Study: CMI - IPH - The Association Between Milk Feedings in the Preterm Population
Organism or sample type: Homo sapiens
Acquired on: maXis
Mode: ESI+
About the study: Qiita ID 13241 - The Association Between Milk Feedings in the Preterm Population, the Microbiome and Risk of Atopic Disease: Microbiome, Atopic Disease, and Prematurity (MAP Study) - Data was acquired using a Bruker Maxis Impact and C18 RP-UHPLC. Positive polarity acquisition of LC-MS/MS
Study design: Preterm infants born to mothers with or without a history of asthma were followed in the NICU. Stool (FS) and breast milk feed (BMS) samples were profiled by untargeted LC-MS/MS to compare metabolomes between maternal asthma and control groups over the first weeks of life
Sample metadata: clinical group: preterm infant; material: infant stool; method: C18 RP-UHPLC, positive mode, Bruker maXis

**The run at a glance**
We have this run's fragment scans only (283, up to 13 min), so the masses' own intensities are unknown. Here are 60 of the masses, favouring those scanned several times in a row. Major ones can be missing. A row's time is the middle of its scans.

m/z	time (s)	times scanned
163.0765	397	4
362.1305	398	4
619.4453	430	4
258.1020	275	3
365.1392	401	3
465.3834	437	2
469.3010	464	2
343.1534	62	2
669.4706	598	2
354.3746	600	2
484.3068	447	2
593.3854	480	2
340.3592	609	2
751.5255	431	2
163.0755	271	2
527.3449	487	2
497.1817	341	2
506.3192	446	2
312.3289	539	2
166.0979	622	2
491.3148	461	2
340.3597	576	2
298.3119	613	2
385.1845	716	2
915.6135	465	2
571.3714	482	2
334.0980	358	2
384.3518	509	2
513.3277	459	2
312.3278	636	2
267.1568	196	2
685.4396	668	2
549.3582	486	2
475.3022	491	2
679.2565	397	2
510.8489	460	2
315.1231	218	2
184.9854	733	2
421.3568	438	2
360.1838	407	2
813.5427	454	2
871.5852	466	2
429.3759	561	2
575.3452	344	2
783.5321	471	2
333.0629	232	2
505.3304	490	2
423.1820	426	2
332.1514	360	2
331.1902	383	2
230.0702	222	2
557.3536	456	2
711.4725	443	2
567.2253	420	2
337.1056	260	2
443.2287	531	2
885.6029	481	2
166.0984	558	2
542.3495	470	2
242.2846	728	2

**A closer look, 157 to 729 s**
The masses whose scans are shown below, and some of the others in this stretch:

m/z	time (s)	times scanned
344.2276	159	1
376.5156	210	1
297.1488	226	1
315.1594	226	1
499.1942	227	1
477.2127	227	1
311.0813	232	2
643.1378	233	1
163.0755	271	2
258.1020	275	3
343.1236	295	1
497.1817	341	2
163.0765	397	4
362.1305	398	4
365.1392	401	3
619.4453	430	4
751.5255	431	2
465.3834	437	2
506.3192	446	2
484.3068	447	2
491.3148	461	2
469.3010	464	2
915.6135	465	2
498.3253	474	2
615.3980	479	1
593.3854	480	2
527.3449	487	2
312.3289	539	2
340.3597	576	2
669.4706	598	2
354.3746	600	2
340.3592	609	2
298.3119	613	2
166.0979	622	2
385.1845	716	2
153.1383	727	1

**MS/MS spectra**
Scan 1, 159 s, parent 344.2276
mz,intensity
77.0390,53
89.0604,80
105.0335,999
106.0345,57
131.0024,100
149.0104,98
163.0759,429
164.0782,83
[M+NH4]+ of C14H30O8: heptaethylene glycol, OCCOCCOCCOCCOCCOCCOCCO. Confidence 0.91.
Candidates for C14H30O8 [M+NH4]+, with the chance of each: 0.91 heptaethylene glycol, OCCOCCOCCOCCOCCOCCOCCO; 0.09 not listed
Assigned peaks: 77.0390 = C6H5+; 89.0604 = C4H9O2+; 105.0335 = C7H5O+; 163.0759 = C10H11O2+

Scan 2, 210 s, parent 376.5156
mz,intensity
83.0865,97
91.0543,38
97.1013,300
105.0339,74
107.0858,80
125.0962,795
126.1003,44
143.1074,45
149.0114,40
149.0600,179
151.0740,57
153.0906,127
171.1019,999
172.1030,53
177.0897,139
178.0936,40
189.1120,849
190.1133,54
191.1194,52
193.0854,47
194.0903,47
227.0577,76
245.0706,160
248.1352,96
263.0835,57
Small ions: 107.0858 C8H11+, 97.1013 C7H13+, 83.0865 C6H11+.

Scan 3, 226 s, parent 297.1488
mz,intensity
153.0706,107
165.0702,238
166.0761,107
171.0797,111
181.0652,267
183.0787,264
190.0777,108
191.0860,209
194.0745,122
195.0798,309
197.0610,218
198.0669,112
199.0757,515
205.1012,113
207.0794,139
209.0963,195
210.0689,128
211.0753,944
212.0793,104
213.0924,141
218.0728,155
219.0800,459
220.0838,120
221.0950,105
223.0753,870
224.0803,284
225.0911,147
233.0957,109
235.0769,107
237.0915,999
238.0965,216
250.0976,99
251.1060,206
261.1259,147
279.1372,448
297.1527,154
Ion formula C19H21O3+; adduct and structure open. Confidence 1.00.
Assigned peaks: 153.0706 = C12H9+; 165.0702 = C13H9+; 171.0797 = C12H11O+; 181.0652 = C13H9O+; 190.0777 = C15H10+•; 191.0860 = C15H11+; 195.0798 = C14H11O+; 197.0610 = C13H9O2+; 198.0669 = C13H10O2+•; 199.0757 = C13H11O2+ loss of C6H10O; 205.1012 = C16H13+ loss of C3H8O3; 207.0794 = C15H11O+ loss of C4H10O2; 209.0963 = C15H13O+ loss of C4H8O2; 210.0689 = C14H10O2+•; 211.0753 = C14H11O2+ loss of C5H10O; 213.0924 = C14H13O2+ loss of C5H8O; 218.0728 = C16H10O+•; 219.0800 = C16H11O+; 221.0950 = C16H13O+ loss of C3H8O2; 223.0753 = C15H11O2+ loss of C4H10O; 225.0911 = C15H13O2+ loss of C4H8O; 233.0957 = C17H13O+; 235.0769 = C16H11O2+; 237.0915 = C16H13O2+ loss of C3H8O; 251.1060 = C17H15O2+ loss of C2H6O; 261.1259 = C19H17O+ loss of 2 H2O; 279.1372 = C19H19O2+ loss of H2O

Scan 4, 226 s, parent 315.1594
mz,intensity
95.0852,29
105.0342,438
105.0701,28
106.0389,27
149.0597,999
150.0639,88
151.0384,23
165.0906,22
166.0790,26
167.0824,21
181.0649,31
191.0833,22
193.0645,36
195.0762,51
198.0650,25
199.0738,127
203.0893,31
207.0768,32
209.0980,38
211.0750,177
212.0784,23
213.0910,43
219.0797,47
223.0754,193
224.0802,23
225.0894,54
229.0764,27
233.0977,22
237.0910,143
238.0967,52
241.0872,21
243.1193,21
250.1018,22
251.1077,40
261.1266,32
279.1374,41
Likely formula C19H22O4 ([M+H]+, ion C19H23O4+). Confidence 0.90.
Assigned peaks: 105.0342 = C7H5O+; 149.0597 = C9H9O2+; 211.0750 = C14H11O2+; 213.0910 = C14H13O2+; 219.0797 = C16H11O+; 237.0910 = C16H13O2+; 279.1374 = C19H19O2+ loss of 2 H2O

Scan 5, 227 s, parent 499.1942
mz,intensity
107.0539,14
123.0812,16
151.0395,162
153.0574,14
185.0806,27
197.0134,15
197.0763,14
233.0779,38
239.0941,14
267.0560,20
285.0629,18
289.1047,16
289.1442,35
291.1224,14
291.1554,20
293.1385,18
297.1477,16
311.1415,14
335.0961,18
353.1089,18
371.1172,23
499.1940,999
Likely formula C25H32O9 ([M+Na]+, ion C25H32NaO9+). Another ion of the same compound would help confirm this. Confidence 0.93.
Assigned peaks: 123.0812 = C8H11O+; 151.0395 = C8H7O3+; 185.0806 = C9H13O4+; 233.0779 = C11H14NaO4+; 289.1047 = C14H18NaO5+; 289.1442 = C17H21O4+; 291.1224 = C16H19O5+; 291.1554 = C15H24NaO4+; 293.1385 = C16H21O5+; 311.1415 = C23H19O+; 499.1940 = C25H32NaO9+ precursor

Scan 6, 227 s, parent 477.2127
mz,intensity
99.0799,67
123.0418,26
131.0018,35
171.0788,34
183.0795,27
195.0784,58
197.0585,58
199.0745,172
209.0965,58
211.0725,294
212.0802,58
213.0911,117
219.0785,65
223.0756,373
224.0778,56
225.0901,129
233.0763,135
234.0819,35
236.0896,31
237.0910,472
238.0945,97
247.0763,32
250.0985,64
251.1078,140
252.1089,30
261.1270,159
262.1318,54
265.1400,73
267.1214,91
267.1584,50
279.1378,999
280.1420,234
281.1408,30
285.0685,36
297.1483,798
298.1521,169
Elutes with scan 5, and together they fit one molecule, C25H32O9, as [M+Na]+ there and [M+H]+ here. The ion is then C25H33O9+.
Assigned peaks: 99.0799 = C6H11O+; 197.0585 = C13H9O2+; 199.0745 = C13H11O2+; 209.0965 = C15H13O+; 213.0911 = C14H13O2+; 223.0756 = C15H11O2+; 225.0901 = C15H13O2+; 237.0910 = C16H13O2+; 251.1078 = C17H15O2+; 261.1270 = C19H17O+; 267.1214 = C14H19O5+; 267.1584 = C15H23O4+; 279.1378 = C19H19O2+; 297.1483 = C19H21O3+

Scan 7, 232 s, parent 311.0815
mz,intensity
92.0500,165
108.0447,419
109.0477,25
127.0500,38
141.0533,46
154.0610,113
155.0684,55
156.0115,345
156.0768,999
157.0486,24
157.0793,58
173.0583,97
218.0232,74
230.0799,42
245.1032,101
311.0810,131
Likely Sulfadimethoxine, COc1cc(NS(=O)(=O)c2ccc(N)cc2)nc(OC)n1 (C12H14N4O4S, [M+H]+). Confidence 0.79. Likely class: Benzene and substituted derivatives.
Candidates for C12H14N4O4S [M+H]+, with the chance of each: 0.79 Sulfadimethoxine, COc1cc(NS(=O)(=O)c2ccc(N)cc2)nc(OC)n1; 0.09 sulphamoprine, COc1cc(OC)nc(NS(=O)(=O)c2ccc(N)cc2)n1; 0.05 Sulfadoxine, COc1ncnc(NS(=O)(=O)c2ccc(N)cc2)c1OC; 0.07 not listed
Assigned peaks: 92.0500 = C6H6N+; 108.0447 = C6H6NO+; 154.0610 = C6H8N3O2+; 156.0115 = C6H6NO2S+; 156.0768 = C6H10N3O2+; 218.0232 = C6H8N3O4S+ loss of C6H7N; 245.1032 = C12H13N4O2+ loss of H2O2S; 311.0810 = C12H15N4O4S+ precursor

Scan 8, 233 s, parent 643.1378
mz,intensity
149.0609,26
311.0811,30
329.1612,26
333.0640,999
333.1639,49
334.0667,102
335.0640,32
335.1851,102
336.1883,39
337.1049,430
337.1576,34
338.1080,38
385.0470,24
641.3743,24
Appears at about the same time as scan 7, and together they fit one molecule, C12H14N4O4S, as [M+H]+ there and [2M+Na]+ here. The ion is then C24H28N8NaO8S2+.

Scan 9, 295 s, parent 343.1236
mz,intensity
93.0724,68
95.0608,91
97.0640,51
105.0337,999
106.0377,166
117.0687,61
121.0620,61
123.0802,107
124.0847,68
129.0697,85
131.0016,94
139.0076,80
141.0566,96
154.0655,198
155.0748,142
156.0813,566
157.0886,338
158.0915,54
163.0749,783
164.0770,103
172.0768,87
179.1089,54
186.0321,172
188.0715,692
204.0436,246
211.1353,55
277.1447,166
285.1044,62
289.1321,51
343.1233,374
Small ions: 156.0813 C11H10N+, 129.0697 C10H9+, 95.0608 C5H7N2+.

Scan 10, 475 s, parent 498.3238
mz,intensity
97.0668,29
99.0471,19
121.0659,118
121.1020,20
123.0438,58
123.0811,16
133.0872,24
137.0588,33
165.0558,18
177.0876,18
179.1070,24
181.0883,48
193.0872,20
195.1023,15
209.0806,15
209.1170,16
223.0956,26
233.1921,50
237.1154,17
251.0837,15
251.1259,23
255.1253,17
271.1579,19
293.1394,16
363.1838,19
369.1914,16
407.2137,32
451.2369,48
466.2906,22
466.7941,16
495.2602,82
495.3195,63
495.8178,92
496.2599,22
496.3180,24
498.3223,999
Small ions: 123.0811 C8H11O+, 121.1020 C9H13+.

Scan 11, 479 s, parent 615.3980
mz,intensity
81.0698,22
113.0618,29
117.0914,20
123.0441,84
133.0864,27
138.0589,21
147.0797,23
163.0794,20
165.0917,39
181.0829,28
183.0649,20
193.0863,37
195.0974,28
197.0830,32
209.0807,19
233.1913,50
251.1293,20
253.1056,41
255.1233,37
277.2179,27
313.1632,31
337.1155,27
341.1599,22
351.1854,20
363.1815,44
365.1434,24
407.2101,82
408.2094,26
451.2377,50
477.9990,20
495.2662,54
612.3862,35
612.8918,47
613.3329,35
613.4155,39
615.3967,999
Small ions: 133.0864 C6H13O3+, 117.0914 C6H13O2+, 81.0698 C6H9+.

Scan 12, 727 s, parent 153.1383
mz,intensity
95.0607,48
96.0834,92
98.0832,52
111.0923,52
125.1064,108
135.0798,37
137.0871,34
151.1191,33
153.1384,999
Ion formula C9H17N2+; adduct and structure open. Confidence 1.00. Likely class: Azepanes.
Assigned peaks: 95.0607 = C5H7N2+ loss of C4H10; 111.0923 = C6H11N2+ loss of C3H6; 125.1064 = C7H13N2+ loss of C2H4; 153.1384 = C9H17N2+ precursor

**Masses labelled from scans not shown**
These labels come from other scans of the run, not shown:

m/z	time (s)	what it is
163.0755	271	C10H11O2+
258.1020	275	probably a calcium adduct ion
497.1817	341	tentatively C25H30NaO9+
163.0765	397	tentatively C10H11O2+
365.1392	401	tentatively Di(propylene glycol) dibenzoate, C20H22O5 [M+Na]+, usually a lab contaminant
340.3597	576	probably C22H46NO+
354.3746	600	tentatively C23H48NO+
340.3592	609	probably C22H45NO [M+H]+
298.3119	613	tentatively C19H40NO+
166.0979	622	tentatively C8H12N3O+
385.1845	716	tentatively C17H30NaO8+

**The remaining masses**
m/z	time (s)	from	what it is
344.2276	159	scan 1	heptaethylene glycol, C14H30O8 [M+NH4]+, usually a lab contaminant
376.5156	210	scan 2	unknown
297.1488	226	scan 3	C19H21O3+
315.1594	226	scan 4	probably C19H22O4 [M+H]+
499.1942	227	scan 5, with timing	probably [M+Na]+ of the molecule that gives 477.2127 (C25H32O9)
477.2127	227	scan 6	probably C25H32O9 [M+H]+
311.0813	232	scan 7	likely Sulfadimethoxine, C12H14N4O4S [M+H]+, often an added standard
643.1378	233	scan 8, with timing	probably [2M+Na]+ of the molecule that gives 311.0813 (likely Sulfadimethoxine), often an added standard
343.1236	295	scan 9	unknown
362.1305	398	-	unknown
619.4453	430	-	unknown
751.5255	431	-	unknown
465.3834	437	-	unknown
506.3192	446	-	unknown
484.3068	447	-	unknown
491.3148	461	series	likely an ethoxylated polymer, one of a series 44.026 Da apart in neutral mass
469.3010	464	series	likely an ethoxylated polymer, one of a series 44.026 Da apart in neutral mass
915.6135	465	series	likely an ethoxylated polymer, one of a series 44.026 Da apart in neutral mass
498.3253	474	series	likely an ethoxylated polymer, one of a series 44.026 Da apart in neutral mass
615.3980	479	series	likely an ethoxylated polymer, one of a series 44.026 Da apart in neutral mass
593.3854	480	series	likely an ethoxylated polymer, one of a series 44.026 Da apart in neutral mass
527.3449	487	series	likely an ethoxylated polymer, one of a series 44.026 Da apart in neutral mass
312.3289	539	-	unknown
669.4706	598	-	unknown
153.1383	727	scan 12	C9H17N2+

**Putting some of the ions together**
- At 227 s, 2 masses probably come from one molecule, C25H32O9: 477.2127 [M+H]+ and 499.1942 [M+Na]+.
- At 232 s, 2 masses probably come from one molecule, likely Sulfadimethoxine (C12H14N4O4S), often an added standard: 311.0813 [M+H]+ and 643.1378 [2M+Na]+.